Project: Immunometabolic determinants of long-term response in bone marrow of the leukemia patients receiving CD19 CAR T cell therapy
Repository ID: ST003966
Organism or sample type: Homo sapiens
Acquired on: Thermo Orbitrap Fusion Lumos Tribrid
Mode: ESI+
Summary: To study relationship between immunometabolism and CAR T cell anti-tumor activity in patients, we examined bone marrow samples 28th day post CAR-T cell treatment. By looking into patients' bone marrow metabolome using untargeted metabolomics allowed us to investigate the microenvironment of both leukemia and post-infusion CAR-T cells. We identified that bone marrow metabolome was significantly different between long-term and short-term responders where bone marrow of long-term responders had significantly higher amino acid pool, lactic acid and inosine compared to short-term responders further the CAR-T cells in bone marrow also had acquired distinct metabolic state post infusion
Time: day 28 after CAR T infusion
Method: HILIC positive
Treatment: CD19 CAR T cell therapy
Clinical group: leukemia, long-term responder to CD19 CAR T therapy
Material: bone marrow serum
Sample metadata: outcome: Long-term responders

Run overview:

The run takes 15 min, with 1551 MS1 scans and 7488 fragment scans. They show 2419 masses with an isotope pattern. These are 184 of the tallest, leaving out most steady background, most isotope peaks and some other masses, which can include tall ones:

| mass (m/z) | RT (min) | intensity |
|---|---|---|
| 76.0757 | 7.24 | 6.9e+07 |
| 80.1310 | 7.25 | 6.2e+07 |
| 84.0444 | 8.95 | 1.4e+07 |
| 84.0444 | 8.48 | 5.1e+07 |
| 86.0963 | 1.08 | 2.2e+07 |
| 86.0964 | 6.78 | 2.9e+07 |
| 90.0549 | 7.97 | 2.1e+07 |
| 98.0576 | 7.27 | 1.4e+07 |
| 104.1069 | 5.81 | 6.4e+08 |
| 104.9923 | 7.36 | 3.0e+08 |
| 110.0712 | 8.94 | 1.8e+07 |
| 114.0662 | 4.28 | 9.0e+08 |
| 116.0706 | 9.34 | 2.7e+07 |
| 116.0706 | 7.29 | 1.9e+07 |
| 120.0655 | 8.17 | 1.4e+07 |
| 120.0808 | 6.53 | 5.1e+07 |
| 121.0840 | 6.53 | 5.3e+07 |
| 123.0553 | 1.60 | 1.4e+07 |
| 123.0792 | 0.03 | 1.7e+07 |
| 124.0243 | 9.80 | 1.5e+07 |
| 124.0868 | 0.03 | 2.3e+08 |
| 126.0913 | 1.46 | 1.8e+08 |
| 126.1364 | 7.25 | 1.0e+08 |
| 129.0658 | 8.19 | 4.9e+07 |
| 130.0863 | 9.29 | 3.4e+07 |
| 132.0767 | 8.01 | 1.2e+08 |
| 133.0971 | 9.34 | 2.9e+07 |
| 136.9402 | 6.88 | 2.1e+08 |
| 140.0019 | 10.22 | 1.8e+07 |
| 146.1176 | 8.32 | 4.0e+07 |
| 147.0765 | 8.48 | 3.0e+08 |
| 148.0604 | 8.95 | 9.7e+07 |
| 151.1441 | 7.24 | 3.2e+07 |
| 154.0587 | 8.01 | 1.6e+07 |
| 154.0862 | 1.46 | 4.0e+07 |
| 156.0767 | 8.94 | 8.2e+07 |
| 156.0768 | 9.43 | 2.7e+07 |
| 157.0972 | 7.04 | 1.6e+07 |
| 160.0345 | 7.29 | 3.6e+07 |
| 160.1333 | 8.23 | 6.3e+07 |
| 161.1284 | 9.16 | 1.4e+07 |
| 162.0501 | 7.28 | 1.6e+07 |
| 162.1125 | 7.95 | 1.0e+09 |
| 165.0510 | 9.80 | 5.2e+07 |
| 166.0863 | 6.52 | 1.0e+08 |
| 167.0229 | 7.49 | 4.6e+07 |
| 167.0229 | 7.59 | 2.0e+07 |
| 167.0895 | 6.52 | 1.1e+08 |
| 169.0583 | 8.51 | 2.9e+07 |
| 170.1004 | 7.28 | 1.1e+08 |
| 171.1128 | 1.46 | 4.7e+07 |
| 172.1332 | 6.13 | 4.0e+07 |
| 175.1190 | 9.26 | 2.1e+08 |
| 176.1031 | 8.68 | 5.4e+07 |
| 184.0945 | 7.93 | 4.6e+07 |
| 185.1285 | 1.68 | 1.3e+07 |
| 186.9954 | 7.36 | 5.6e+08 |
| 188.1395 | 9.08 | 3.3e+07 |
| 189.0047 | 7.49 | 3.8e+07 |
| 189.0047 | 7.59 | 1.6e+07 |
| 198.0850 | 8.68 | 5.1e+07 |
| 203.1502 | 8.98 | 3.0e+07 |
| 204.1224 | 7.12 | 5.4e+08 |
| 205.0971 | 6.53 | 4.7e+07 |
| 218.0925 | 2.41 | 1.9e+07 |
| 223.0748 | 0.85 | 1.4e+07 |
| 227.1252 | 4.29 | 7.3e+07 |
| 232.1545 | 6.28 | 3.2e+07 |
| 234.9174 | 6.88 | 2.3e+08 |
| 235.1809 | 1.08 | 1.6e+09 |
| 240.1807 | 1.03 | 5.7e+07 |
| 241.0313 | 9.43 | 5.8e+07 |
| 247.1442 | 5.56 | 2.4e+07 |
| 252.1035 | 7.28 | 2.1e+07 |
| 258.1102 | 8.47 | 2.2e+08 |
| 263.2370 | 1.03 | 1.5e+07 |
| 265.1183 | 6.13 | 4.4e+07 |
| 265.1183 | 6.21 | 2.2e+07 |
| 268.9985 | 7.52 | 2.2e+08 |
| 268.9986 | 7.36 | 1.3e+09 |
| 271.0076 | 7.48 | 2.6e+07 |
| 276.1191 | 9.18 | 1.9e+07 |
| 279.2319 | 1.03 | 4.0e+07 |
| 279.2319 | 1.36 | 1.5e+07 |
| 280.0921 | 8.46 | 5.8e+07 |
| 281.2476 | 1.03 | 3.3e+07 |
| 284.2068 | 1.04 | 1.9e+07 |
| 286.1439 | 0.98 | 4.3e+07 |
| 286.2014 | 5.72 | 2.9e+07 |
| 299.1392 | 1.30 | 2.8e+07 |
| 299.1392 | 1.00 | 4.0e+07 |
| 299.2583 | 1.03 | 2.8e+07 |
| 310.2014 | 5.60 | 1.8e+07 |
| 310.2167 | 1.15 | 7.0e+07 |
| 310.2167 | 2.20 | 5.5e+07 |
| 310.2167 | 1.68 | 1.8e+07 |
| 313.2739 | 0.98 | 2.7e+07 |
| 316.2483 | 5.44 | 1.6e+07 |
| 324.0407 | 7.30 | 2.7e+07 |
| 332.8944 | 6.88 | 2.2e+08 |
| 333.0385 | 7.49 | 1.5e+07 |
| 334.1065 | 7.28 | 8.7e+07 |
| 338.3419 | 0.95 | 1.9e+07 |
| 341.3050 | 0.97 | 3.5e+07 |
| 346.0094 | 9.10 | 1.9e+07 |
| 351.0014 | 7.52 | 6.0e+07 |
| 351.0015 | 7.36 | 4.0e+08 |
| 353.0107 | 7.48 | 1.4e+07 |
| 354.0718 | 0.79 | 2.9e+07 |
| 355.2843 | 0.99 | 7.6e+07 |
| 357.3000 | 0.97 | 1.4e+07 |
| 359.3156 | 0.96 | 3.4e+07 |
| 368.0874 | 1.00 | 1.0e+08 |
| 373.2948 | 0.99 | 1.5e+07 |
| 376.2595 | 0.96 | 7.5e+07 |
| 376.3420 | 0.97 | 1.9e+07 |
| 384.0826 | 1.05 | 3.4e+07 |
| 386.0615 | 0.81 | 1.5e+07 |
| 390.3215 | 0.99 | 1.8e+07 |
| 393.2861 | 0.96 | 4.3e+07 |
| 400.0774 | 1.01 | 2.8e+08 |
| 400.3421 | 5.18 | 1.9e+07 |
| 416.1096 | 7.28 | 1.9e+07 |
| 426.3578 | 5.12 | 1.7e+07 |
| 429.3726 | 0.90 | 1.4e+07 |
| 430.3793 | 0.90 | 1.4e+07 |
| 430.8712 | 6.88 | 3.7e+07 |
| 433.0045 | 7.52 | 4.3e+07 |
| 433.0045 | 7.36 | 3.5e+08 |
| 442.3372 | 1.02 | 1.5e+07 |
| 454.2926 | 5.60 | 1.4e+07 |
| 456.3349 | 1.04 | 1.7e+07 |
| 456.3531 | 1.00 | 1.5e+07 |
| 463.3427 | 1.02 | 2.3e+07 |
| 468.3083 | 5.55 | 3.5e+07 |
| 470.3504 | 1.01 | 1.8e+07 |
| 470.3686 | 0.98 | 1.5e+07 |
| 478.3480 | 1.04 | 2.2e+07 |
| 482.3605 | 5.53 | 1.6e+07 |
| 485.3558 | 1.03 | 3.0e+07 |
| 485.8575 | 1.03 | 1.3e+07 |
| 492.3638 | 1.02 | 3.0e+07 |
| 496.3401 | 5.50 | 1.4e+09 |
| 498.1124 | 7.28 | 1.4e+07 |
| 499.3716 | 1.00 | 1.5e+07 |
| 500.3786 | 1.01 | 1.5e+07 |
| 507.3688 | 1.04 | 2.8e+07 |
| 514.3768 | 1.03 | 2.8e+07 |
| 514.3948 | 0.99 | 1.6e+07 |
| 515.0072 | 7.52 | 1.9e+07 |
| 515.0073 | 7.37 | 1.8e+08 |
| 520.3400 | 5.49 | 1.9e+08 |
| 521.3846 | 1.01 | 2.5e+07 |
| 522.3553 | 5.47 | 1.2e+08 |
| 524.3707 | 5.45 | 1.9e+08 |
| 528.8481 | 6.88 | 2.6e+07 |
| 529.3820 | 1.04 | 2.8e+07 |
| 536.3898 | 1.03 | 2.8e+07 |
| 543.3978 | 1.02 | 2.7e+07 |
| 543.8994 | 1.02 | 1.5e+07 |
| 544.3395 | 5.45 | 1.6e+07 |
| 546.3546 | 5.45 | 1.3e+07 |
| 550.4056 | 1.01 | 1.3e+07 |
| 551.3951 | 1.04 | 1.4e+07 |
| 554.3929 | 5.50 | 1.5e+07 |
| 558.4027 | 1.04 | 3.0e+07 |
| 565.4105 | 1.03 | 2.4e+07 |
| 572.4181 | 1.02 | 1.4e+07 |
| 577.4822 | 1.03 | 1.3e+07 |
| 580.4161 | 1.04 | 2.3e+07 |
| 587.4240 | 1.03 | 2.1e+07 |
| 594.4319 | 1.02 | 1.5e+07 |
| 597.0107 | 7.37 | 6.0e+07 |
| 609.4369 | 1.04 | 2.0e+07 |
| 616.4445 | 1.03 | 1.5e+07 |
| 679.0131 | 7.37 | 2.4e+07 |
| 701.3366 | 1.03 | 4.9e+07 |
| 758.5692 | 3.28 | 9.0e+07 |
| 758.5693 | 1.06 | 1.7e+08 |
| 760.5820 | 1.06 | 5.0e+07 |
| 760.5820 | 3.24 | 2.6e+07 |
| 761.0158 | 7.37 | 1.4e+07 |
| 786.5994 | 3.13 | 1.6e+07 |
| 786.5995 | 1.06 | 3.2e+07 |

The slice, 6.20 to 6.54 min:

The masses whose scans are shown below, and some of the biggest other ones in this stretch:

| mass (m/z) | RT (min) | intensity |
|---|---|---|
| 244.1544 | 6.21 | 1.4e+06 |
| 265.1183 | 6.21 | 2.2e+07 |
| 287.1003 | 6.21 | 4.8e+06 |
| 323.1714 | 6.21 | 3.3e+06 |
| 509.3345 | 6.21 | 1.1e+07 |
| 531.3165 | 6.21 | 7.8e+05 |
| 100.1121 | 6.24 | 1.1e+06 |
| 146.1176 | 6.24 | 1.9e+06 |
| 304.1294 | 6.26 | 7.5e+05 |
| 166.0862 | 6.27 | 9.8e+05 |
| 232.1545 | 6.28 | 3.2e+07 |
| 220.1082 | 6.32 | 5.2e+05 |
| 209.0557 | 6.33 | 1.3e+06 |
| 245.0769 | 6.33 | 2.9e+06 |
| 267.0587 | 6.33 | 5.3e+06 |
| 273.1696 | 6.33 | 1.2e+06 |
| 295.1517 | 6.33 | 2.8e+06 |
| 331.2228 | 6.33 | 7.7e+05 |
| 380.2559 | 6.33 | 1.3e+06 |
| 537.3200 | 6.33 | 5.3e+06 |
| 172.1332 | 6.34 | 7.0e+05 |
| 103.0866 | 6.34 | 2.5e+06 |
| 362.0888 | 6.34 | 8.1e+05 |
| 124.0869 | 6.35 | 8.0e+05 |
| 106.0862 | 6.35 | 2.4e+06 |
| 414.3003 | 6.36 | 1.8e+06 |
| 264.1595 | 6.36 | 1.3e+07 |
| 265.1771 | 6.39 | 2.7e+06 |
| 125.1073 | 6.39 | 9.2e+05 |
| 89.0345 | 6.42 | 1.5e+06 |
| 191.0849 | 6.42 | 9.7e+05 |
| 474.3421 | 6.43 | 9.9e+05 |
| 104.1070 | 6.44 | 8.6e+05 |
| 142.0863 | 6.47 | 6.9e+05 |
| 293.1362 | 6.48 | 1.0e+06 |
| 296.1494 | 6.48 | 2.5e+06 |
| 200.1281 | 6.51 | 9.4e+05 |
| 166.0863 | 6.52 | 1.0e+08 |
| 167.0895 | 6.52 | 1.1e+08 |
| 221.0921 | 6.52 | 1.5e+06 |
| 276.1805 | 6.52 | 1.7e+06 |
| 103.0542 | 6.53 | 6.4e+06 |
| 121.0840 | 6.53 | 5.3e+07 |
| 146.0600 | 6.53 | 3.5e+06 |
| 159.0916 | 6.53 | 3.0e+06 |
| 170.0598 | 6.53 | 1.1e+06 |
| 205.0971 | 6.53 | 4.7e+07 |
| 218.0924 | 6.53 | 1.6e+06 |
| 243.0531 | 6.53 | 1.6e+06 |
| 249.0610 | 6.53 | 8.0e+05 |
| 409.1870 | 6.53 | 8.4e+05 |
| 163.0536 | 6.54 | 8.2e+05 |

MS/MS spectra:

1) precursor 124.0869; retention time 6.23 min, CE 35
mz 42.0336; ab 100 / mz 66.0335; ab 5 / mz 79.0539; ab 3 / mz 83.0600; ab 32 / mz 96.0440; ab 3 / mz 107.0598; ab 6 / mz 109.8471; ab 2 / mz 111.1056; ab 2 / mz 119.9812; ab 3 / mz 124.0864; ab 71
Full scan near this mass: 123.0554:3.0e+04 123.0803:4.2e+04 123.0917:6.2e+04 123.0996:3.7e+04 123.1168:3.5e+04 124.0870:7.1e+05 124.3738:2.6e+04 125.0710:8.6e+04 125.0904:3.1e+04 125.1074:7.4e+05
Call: Composition C6H10N3+; not identified further.
Peak formulas, by exact mass:
- 124.0864 = C6H10N3+ precursor
- 107.0598 = C6H7N2+ (NH3 lost)
- 83.0600 = C4H7N2+ (C2H3N lost)
- 66.0335 = C4H4N+ (C2H6N2 lost)
- 42.0336 = C2H4N+ (C4H6N2 lost)

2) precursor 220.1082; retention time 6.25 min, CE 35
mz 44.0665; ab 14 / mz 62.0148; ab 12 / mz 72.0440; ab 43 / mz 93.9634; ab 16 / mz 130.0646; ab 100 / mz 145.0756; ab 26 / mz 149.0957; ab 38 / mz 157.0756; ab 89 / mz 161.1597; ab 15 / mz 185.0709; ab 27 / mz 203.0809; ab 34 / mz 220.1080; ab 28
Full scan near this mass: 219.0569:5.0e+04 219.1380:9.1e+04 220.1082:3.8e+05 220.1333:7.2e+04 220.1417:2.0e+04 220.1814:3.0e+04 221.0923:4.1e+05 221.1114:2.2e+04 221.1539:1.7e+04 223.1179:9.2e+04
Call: C11H14N3O2+; most likely C11H13N3O2 as [M+H]+. No structure assigned.
Peak formulas, by exact mass:
- 220.1080 = C11H14N3O2+ precursor
- 203.0809 = C11H11N2O2+ (NH3 lost)
- 185.0709 = C11H9N2O+ (H2O + NH3 lost)
- 157.0756 = C10H9N2+ (CH5NO2 lost)
- 149.0957 = C10H13O+ (CHN3O lost)
- 145.0756 = C9H9N2+ (C2H5NO2 lost)
- 130.0646 = C9H8N+ (C2H6N2O2 lost)
- 72.0440 = C3H6NO+

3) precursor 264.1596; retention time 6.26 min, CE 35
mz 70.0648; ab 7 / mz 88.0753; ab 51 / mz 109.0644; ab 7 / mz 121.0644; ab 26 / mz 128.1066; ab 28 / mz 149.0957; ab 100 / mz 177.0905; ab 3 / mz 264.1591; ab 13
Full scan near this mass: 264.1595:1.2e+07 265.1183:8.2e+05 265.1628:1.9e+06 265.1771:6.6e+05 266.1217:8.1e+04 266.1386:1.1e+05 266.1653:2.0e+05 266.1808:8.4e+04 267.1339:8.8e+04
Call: C15H22NO3+; most likely C15H21NO3 as [M+H]+. No structure assigned. Likely class: Organooxygen compounds.
Peak formulas, by exact mass:
- 264.1591 = C15H22NO3+ precursor
- 149.0957 = C10H13O+
- 128.1066 = C7H14NO+
- 121.0644 = C8H9O+
- 109.0644 = C7H9O+
- 88.0753 = C4H10NO+
- 70.0648 = C4H8N+
Structure candidates for C15H21NO3 [M+H]+, most likely first:
- 1-(4-methoxyphenyl)-2-methyl-2-morpholin-4-ylpropan-1-one, COc1ccc(C(=O)C(C)(C)N2CCOCC2)cc1: 0.49
- 1-(3-methoxyphenyl)-2-methyl-2-morpholin-4-ylpropan-1-one, COc1cccc(C(=O)C(C)(C)N2CCOCC2)c1: 0.26
- not listed: 0.25

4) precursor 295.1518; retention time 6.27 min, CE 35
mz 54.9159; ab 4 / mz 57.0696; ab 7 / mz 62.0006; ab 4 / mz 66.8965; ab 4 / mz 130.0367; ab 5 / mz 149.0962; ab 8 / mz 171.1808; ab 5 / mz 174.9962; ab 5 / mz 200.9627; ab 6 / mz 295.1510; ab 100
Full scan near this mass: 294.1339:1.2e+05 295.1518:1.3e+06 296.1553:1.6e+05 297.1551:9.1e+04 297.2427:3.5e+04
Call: Composition C14H24NaO5+; not identified further. This ion alone may not settle the call.

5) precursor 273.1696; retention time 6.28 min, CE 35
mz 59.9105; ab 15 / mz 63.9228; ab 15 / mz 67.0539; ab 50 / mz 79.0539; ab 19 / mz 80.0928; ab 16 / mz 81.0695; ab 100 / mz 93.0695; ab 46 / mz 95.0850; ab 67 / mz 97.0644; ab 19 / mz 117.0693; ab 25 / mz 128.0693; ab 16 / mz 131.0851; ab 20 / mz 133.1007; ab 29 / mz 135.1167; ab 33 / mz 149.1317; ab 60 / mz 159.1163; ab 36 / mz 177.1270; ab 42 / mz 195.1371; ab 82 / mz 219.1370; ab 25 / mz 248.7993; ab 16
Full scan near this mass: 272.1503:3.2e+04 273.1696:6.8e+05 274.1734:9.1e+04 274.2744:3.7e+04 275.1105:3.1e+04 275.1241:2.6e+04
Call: Composition C14H25O5+; not identified further.
Peak formulas, by exact mass:
- 219.1370 = C14H19O2+ (3 H2O lost)
- 195.1371 = C12H19O2+ (C2H6O3 lost)
- 177.1270 = C12H17O+
- 159.1163 = C12H15+
- 149.1317 = C11H17+
- 135.1167 = C10H15+
- 133.1007 = C10H13+
- 131.0851 = C10H11+
- 117.0693 = C9H9+
- 97.0644 = C6H9O+
- 95.0850 = C7H11+
- 93.0695 = C7H9+
- 81.0695 = C6H9+
- 79.0539 = C6H7+
- 67.0539 = C5H7+

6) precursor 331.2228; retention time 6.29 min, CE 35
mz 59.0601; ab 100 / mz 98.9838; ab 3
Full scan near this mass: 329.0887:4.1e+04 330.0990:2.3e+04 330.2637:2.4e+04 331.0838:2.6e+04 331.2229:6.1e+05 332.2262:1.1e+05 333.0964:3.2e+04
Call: Low-mass fragments fit 59.0601 C2H7N2+. Candidate ion formulas, none certain: C16H31N2O5+, score 0.59.

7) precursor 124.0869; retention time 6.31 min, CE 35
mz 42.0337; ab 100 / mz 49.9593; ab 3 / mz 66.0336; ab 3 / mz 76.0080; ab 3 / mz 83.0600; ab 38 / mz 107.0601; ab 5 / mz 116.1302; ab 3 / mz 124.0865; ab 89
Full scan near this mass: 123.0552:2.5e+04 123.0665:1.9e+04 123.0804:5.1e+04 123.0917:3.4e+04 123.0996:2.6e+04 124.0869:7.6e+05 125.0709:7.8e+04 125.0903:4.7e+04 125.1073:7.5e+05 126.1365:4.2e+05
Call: Composition C6H10N3+; not identified further.
Peak formulas, by exact mass:
- 124.0865 = C6H10N3+ precursor
- 107.0601 = C6H7N2+ (NH3 lost)
- 83.0600 = C4H7N2+ (C2H3N lost)
- 42.0337 = C2H4N+ (C4H6N2 lost)

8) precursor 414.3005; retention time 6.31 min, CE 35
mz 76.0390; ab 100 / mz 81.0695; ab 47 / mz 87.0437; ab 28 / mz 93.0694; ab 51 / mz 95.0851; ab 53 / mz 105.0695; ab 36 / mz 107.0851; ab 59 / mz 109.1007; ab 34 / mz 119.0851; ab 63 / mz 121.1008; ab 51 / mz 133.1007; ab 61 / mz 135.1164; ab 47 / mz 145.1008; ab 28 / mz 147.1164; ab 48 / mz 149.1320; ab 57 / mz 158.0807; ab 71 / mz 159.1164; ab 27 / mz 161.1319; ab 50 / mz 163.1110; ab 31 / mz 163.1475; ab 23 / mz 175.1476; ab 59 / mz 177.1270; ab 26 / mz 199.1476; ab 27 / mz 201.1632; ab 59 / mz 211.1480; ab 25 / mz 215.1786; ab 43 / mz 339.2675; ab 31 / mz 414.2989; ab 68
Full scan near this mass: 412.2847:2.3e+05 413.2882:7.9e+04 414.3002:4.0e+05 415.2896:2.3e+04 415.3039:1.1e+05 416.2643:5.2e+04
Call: Glycoursodeoxycholic acid, C26H43NO5, [M+H-2H2O]+, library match (level 2). SMILES CC(CCC(=O)NCC(=O)O)C1CCC2C3C(O)CC4CC(O)CCC4(C)C3CCC12C. (Lipids and lipid-like molecules / Steroids and steroid derivatives).
Peak formulas, by exact mass:
- 414.2989 = C26H40NO3+ precursor
- 339.2675 = C24H35O+ (C2H5NO2 lost)
- 215.1786 = C16H23+
- 211.1480 = C16H19+
- 201.1632 = C15H21+
- 199.1476 = C15H19+
- 177.1270 = C12H17O+
- 175.1476 = C13H19+
- 163.1475 = C12H19+
- 163.1110 = C11H15O+
- 161.1319 = C12H17+
- 159.1164 = C12H15+
- 158.0807 = C7H12NO3+ (*C(C)CCC(=O)NCC(=O)O)
- 149.1320 = C11H17+
- 147.1164 = C11H15+
- 145.1008 = C11H13+
- 135.1164 = C10H15+
- 133.1007 = C10H13+
- 121.1008 = C9H13+
- 119.0851 = C9H11+
- 109.1007 = C8H13+
- 107.0851 = C8H11+
- 105.0695 = C8H9+
- 95.0851 = C7H11+
- 93.0694 = C7H9+
- 81.0695 = C6H9+
- 76.0390 = C2H6NO2+

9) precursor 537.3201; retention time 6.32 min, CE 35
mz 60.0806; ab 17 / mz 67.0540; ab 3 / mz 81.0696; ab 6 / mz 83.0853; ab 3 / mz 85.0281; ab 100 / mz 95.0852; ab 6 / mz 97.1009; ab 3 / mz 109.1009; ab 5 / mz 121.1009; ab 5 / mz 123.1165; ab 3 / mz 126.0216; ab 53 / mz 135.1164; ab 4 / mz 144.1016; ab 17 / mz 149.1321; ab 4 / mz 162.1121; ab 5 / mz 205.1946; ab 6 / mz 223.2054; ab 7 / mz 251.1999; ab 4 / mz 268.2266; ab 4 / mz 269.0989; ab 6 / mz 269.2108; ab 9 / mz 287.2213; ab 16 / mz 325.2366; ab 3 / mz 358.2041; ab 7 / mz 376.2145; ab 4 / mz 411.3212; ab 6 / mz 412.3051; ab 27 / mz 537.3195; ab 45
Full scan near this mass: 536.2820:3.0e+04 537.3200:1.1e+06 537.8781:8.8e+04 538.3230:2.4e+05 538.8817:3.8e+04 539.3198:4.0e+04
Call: C25H49N2O8S+; most likely C25H48N2O8S as [M+H]+. No structure assigned. Likely class: Fatty Acyls.
Peak formulas, by exact mass:
- 537.3195 = C25H49N2O8S+ precursor
- 412.3051 = C23H42NO5+
- 411.3212 = C23H43N2O4+
- 358.2041 = C18H32NO4S+
- 287.2213 = C16H31O4+
- 269.2108 = C16H29O3+
- 269.0989 = C17H17OS+
- 268.2266 = C16H30NO2+
- 223.2054 = C15H27O+
- 205.1946 = C15H25+
- 162.1121 = C7H16NO3+
- 149.1321 = C11H17+
- 144.1016 = C7H14NO2+
- 135.1164 = C10H15+
- 126.0216 = C2H8NO3S+
- 121.1009 = C9H13+
- 109.1009 = C8H13+
- 95.0852 = C7H11+
- 85.0281 = C4H5O2+
- 81.0696 = C6H9+
- 60.0806 = C3H10N+
Structure candidates for C25H48N2O8S [M+H]+, most likely first:
- C[N+](C)(C)CC(CC(=O)[O-])OC(=O)CCCCCCCCCCCCCCC(=O)NCCS(=O)(=O)O (in silico): 0.21
- not listed: 0.79

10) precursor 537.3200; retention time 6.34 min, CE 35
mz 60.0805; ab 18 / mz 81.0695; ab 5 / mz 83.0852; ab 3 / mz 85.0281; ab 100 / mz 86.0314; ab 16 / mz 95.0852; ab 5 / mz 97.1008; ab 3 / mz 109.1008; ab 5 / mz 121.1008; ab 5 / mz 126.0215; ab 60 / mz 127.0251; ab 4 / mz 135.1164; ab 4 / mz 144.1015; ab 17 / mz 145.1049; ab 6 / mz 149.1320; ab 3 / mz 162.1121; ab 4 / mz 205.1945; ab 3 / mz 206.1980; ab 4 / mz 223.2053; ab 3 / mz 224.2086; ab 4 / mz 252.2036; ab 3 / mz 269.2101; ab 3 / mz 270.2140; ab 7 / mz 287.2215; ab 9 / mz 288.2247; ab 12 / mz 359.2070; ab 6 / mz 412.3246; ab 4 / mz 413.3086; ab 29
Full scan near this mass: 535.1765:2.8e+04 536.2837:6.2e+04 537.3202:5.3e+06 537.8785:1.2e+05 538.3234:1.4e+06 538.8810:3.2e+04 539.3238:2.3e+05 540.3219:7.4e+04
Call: C25H49N2O8S+; most likely C25H48N2O8S as [M+H]+. No structure assigned. Likely class: Fatty Acyls.
Peak formulas, by exact mass:
- 287.2215 = C16H31O4+
- 162.1121 = C7H16NO3+
- 144.1015 = C7H14NO2+
- 126.0215 = C2H8NO3S+
- 121.1008 = C9H13+
- 109.1008 = C8H13+
- 95.0852 = C7H11+
- 85.0281 = C4H5O2+
- 81.0695 = C6H9+
- 60.0805 = C3H10N+
Structure candidates for C25H48N2O8S [M+H]+, most likely first:
- C[N+](C)(C)CC(CC(=O)[O-])OC(=O)CCCCCCCCCCCCCCC(=O)NCCS(=O)(=O)O (in silico): 0.21
- not listed: 0.79

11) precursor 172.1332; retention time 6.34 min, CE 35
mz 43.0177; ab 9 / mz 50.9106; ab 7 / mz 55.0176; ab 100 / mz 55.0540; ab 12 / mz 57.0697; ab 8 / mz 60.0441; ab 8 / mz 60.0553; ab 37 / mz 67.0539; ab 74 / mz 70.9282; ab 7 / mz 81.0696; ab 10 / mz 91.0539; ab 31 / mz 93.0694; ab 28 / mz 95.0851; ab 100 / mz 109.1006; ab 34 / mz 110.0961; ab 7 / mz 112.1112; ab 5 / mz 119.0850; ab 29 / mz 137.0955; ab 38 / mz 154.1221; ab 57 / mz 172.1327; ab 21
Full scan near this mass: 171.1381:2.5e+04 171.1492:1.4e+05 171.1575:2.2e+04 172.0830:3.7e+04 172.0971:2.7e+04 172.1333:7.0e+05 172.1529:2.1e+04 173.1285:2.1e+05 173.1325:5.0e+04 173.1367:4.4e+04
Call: Neutral formula C9H17NO2 ([M+H]+); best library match gabapentin, SMILES NCC1(CC(=O)O)CCCCC1. (Organic acids and derivatives / Carboxylic acids and derivatives).
Peak formulas, by exact mass:
- 172.1327 = C9H18NO2+ precursor
- 154.1221 = C9H16NO+ (H2O lost)
- 137.0955 = C9H13O+ (H2O + NH3 lost)
- 119.0850 = C9H11+ (2 H2O + NH3 lost)
- 112.1112 = C7H14N+ (*C1(CN)CCCCC1)
- 110.0961 = C7H12N+ (C2H6O2 lost)
- 109.1006 = C8H13+ (CH5NO2 lost)
- 95.0851 = C7H11+ (C2H7NO2 lost)
- 93.0694 = C7H9+
- 91.0539 = C7H7+
- 81.0696 = C6H9+ (C3H9NO2 lost)
- 67.0539 = C5H7+
- 55.0540 = C4H7+
- 55.0176 = C3H3O+

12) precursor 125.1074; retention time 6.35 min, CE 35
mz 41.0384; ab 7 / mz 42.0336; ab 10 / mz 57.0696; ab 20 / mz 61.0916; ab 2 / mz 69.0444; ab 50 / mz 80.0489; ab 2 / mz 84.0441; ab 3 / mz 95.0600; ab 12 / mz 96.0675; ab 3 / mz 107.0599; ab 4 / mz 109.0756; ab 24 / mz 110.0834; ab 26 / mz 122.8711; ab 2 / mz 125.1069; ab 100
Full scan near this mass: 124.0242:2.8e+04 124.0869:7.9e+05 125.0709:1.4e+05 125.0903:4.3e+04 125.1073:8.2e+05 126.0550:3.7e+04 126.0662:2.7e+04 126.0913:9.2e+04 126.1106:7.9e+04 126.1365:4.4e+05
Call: Composition C7H13N2+; not identified further. Likely class: Azoles.
Peak formulas, by exact mass:
- 125.1069 = C7H13N2+ precursor
- 109.0756 = C6H9N2+ (CH4 lost)
- 95.0600 = C5H7N2+ (C2H6 lost)
- 80.0489 = C5H6N+ (C2H7N lost)
- 69.0444 = C3H5N2+ (C4H8 lost)
- 57.0696 = C4H9+ (C3H4N2 lost)
- 42.0336 = C2H4N+ (C5H9N lost)
- 41.0384 = C3H5+ (C4H8N2 lost)

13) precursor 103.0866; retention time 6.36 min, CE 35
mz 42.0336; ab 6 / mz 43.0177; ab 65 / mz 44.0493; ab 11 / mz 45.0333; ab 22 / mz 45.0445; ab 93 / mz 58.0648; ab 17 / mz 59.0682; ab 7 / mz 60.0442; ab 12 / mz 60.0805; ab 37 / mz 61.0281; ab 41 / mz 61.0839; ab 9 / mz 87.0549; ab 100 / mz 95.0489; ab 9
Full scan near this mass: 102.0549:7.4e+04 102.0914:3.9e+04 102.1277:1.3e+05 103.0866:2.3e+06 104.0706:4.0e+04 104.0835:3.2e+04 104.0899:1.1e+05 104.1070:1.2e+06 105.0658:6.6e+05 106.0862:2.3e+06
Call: Composition C4H11N2O+; not identified further.
Peak formulas, by exact mass:
- 87.0549 = C3H7N2O+ (CH4 lost)
- 60.0805 = C3H10N+ (HNCO lost)
- 60.0442 = C2H6NO+ (C2H5N lost)
- 58.0648 = C3H8N+ (CH3NO lost)
- 45.0333 = C2H5O+ (C2H6N2 lost)
- 44.0493 = C2H6N+ (C2H5NO lost)
- 43.0177 = C2H3O+ (C2H8N2 lost)
- 42.0336 = C2H4N+ (C2H7NO lost)

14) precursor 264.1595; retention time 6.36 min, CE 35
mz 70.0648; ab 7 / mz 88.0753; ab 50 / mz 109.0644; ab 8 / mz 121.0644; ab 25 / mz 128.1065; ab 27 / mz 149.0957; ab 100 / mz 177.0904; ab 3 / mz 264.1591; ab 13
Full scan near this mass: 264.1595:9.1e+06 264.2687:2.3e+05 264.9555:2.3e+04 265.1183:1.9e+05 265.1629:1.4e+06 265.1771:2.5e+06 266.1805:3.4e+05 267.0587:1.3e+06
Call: Composition C15H22NO3+; not identified further. Likely class: Organooxygen compounds.
Peak formulas, by exact mass:
- 264.1591 = C15H22NO3+ precursor
- 149.0957 = C10H13O+
- 128.1065 = C7H14NO+
- 121.0644 = C8H9O+
- 109.0644 = C7H9O+
- 88.0753 = C4H10NO+
- 70.0648 = C4H8N+

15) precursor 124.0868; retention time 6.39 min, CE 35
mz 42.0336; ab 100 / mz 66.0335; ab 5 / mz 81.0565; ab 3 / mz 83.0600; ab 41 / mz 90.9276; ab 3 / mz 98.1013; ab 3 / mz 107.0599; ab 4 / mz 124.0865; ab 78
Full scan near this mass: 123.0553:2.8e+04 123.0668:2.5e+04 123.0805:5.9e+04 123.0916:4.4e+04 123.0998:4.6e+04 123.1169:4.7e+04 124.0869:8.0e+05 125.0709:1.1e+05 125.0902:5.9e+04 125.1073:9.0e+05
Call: Composition C6H10N3+; not identified further.
Peak formulas, by exact mass:
- 124.0865 = C6H10N3+ precursor
- 83.0600 = C4H7N2+ (C2H3N lost)
- 66.0335 = C4H4N+ (C2H6N2 lost)
- 42.0336 = C2H4N+ (C4H6N2 lost)

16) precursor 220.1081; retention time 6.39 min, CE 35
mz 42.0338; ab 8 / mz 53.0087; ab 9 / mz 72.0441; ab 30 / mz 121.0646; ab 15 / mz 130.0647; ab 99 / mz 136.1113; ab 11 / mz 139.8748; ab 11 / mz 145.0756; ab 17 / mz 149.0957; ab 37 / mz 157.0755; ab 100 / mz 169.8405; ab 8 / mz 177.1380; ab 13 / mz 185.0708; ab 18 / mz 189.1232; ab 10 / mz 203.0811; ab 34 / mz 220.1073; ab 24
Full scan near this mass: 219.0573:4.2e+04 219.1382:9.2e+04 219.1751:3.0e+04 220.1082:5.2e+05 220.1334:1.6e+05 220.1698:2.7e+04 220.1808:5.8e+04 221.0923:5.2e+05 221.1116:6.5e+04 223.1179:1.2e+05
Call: C11H14N3O2+; most likely C11H13N3O2 as [M+H]+. No structure assigned.
Peak formulas, by exact mass:
- 220.1073 = C11H14N3O2+ precursor
- 203.0811 = C11H11N2O2+ (NH3 lost)
- 185.0708 = C11H9N2O+ (H2O + NH3 lost)
- 157.0755 = C10H9N2+ (CH5NO2 lost)
- 149.0957 = C10H13O+ (CHN3O lost)
- 145.0756 = C9H9N2+ (C2H5NO2 lost)
- 136.1113 = C9H14N+ (C2N2O2 lost)
- 130.0647 = C9H8N+ (C2H6N2O2 lost)
- 121.0646 = C8H9O+ (C3H5N3O lost)
- 72.0441 = C3H6NO+
- 42.0338 = C2H4N+

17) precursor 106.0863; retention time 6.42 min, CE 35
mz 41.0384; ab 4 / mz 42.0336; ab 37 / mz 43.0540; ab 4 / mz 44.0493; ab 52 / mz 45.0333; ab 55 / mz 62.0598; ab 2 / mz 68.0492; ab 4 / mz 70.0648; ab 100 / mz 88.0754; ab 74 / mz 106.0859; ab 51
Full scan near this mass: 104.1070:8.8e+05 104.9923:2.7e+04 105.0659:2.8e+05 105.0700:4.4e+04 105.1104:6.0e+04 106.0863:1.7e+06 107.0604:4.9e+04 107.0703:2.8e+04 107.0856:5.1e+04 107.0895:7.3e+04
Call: [M+H]+ of Diethanolamine (C4H11NO2); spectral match. OCCNCCO. Class: Organic nitrogen compounds > Organonitrogen compounds.
Peak formulas, by exact mass:
- 106.0859 = C4H12NO2+ precursor
- 88.0754 = C4H10NO+ (H2O lost)
- 70.0648 = C4H8N+ (2 H2O lost)
- 62.0598 = C2H8NO+ (C2H4O lost)
- 45.0333 = C2H5O+ (C2H7NO lost)
- 44.0493 = C2H6N+ (C2H6O2 lost)
- 43.0540 = C3H7+ (CH5NO2 lost)
- 42.0336 = C2H4N+
- 41.0384 = C3H5+

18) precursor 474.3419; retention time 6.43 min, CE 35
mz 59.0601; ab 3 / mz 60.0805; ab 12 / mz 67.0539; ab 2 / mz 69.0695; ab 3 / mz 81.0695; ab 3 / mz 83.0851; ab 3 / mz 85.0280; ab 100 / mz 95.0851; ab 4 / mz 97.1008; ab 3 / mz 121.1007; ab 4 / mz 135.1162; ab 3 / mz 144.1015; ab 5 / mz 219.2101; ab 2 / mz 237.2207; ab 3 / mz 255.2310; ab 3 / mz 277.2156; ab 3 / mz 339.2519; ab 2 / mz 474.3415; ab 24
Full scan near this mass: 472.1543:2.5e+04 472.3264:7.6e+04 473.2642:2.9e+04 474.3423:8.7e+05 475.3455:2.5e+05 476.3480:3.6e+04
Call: Likely the lipid CAR 18:1;O3 (C25H47NO7, [M+H]+).
Peak formulas, by exact mass:
- 474.3415 = C25H48NO7+ precursor
- 144.1015 = C7H14NO2+
- 121.1007 = C9H13+
- 85.0280 = C4H5O2+
- 60.0805 = C3H10N+

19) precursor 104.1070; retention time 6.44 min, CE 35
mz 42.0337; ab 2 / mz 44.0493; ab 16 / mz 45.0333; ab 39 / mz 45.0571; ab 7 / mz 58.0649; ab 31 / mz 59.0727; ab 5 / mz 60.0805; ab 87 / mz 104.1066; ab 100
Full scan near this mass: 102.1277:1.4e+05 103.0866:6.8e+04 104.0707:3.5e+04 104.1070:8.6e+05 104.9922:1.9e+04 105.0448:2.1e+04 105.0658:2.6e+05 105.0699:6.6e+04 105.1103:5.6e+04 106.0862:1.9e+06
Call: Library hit: Choline; C5H14NO; [M]+; C[N+](C)(C)CCO. (Organonitrogen compounds).
Peak formulas, by exact mass:
- 104.1066 = C5H14NO+ precursor
- 60.0805 = C3H10N+ protonated trimethylamine
- 58.0649 = C3H8N+ dimethyliminium
- 45.0333 = C2H5O+ (C3H9N lost)
- 44.0493 = C2H6N+ (C3H8O lost)
- 42.0337 = C2H4N+

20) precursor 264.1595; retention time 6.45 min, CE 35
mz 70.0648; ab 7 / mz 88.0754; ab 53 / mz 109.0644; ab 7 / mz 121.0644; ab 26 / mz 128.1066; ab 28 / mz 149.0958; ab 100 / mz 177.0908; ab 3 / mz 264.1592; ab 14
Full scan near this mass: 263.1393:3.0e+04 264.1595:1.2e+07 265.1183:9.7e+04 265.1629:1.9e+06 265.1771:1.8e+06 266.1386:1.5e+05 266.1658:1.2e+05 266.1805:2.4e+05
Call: C15H22NO3+; most likely C15H21NO3 as [M+H]+. No structure assigned. Likely class: Organooxygen compounds.
Peak formulas, by exact mass:
- 264.1592 = C15H22NO3+ precursor
- 149.0958 = C10H13O+
- 128.1066 = C7H14NO+
- 121.0644 = C8H9O+
- 109.0644 = C7H9O+
- 88.0754 = C4H10NO+
- 70.0648 = C4H8N+
Structure candidates for C15H21NO3 [M+H]+, most likely first:
- 1-(4-methoxyphenyl)-2-methyl-2-morpholin-4-ylpropan-1-one, COc1ccc(C(=O)C(C)(C)N2CCOCC2)cc1: 0.49
- 1-(3-methoxyphenyl)-2-methyl-2-morpholin-4-ylpropan-1-one, COc1cccc(C(=O)C(C)(C)N2CCOCC2)c1: 0.26
- not listed: 0.25

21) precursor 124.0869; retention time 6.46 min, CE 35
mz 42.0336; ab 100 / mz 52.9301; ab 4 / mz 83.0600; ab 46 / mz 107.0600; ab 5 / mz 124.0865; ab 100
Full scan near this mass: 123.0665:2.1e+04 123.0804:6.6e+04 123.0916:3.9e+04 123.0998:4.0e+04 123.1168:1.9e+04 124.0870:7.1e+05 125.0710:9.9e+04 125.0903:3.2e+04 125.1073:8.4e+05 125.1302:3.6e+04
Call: Composition C6H10N3+; not identified further.
Peak formulas, by exact mass:
- 124.0865 = C6H10N3+ precursor
- 107.0600 = C6H7N2+ (NH3 lost)
- 83.0600 = C4H7N2+ (C2H3N lost)
- 42.0336 = C2H4N+ (C4H6N2 lost)

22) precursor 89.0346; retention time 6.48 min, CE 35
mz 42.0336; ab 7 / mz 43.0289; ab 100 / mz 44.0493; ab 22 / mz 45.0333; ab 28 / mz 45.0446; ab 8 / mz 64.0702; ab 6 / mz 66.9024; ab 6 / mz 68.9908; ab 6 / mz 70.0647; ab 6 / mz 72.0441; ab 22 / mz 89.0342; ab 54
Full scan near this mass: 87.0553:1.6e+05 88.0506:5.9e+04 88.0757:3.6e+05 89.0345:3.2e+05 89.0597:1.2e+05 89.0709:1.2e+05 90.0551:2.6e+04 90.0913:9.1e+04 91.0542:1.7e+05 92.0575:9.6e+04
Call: C2H5N2O2+; most likely C2H4N2O2 as [M+H]+. No structure assigned. Likely class: Carboxylic acids and derivatives.

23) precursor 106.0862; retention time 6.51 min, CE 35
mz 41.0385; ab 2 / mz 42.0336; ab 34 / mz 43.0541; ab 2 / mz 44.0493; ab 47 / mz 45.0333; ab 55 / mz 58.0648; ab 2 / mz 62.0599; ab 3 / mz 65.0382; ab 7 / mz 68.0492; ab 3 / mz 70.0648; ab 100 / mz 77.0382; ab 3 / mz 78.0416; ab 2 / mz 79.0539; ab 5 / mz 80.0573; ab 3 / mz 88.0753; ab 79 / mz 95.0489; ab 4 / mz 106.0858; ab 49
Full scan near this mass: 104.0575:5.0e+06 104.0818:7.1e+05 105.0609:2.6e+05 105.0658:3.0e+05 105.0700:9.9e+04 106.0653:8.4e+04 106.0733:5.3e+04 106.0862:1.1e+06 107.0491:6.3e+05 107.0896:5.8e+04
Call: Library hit: Diethanolamine; C4H11NO2; [M+H]+; OCCNCCO. Class: Organic nitrogen compounds > Organonitrogen compounds.
Peak formulas, by exact mass:
- 106.0858 = C4H12NO2+ precursor
- 88.0753 = C4H10NO+ (H2O lost)
- 70.0648 = C4H8N+ (2 H2O lost)
- 62.0599 = C2H8NO+ (C2H4O lost)
- 45.0333 = C2H5O+ (C2H7NO lost)
- 44.0493 = C2H6N+ (C2H6O2 lost)
- 43.0541 = C3H7+ (CH5NO2 lost)
- 42.0336 = C2H4N+
- 41.0385 = C3H5+

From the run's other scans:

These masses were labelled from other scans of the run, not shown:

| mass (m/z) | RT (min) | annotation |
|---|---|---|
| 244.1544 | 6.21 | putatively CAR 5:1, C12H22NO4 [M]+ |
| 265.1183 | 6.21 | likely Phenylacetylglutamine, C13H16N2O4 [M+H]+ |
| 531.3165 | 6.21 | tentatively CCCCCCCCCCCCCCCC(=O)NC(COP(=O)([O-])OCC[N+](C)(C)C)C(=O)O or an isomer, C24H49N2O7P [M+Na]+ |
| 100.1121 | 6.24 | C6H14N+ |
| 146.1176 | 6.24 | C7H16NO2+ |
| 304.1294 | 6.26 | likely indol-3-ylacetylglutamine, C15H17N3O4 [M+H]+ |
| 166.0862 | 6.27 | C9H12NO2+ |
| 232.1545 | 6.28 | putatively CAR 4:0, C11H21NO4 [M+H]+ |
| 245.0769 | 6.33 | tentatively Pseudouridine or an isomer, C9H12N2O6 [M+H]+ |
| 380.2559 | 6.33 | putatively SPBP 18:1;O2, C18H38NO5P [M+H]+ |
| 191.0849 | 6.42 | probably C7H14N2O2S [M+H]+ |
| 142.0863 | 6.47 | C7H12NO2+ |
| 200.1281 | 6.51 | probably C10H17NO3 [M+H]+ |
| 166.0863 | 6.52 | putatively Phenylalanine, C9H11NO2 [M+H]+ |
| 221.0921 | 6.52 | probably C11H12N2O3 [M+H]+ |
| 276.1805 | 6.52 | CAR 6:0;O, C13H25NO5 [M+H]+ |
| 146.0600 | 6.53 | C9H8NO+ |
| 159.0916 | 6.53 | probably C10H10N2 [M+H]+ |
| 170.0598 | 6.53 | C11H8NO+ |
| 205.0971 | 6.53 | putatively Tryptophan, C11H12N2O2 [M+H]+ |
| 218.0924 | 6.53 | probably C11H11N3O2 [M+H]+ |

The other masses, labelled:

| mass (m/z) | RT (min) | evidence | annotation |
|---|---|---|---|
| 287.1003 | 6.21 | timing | probably [M+Na]+ of the molecule that gives 265.1183 (likely Phenylacetylglutamine) |
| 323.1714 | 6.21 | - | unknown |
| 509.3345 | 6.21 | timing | probably [M+H]+ of the molecule that gives 531.3165 (C24H49N2O7P) |
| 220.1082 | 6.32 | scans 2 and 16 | probably C11H13N3O2 [M+H]+ |
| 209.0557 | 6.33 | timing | probably [M+H-2H2O]+ of the molecule that gives 245.0769 (tentatively Pseudouridine or an isomer) |
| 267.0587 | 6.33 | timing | probably [M+Na]+ of the molecule that gives 245.0769 (tentatively Pseudouridine or an isomer) |
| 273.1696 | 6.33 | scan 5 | C14H25O5+ |
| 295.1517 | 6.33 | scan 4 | probably C14H24NaO5+ |
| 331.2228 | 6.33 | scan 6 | unknown |
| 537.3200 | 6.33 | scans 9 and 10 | probably C25H48N2O8S [M+H]+ |
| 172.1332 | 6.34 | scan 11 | putatively gabapentin, C9H17NO2 [M+H]+ |
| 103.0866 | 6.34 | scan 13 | C4H11N2O+ |
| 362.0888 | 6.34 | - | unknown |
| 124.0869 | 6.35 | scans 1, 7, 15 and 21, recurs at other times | C6H10N3+ (perhaps background, or a peak's tail) |
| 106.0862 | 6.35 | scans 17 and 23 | putatively Diethanolamine, C4H11NO2 [M+H]+, usually a lab contaminant |
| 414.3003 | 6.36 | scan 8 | putatively Glycoursodeoxycholic acid, C26H43NO5 [M+H-2H2O]+ |
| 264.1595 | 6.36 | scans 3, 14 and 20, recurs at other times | probably C15H21NO3 [M+H]+ (perhaps background, or a peak's tail) |
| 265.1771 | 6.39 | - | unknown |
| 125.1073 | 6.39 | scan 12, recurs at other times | C7H13N2+ (perhaps background, or a peak's tail) |
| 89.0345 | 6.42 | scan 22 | probably C2H4N2O2 [M+H]+ |
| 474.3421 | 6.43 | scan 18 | likely CAR 18:1;O3, C25H47NO7 [M+H]+ |
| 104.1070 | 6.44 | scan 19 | putatively Choline, C5H14NO [M]+ |
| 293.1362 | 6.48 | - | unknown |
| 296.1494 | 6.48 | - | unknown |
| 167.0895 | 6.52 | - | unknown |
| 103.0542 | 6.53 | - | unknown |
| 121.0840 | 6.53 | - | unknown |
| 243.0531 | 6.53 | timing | probably [M+K]+ of the molecule that gives 205.0971 (putatively Tryptophan) |
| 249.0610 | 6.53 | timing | probably [M+2Na-H]+ of the molecule that gives 205.0971 (putatively Tryptophan) |
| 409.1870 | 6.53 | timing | probably [2M+H]+ of the molecule that gives 205.0971 (putatively Tryptophan) |
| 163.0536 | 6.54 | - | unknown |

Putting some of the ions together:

- At 6.21 min, 2 masses probably come from one molecule, likely Phenylacetylglutamine (C13H16N2O4): 265.1183 [M+H]+ and 287.1003 [M+Na]+.
- At 6.21 min, 2 masses probably come from one molecule, tentatively CCCCCCCCCCCCCCCC(=O)NC(COP(=O)([O-])OCC[N+](C)(C)C)C(=O)O or an isomer (C24H49N2O7P): 531.3165 [M+Na]+ and 509.3345 [M+H]+.
- At 6.33 min, 3 masses probably come from one molecule, tentatively Pseudouridine or an isomer (C9H12N2O6): 245.0769 [M+H]+, 267.0587 [M+Na]+ and 209.0557 [M+H-2H2O]+.
- At 6.53 min, 4 masses probably come from one molecule, putatively Tryptophan (C11H12N2O2): 205.0971 [M+H]+, 243.0531 [M+K]+, 249.0610 [M+2Na-H]+ and 409.1870 [2M+H]+.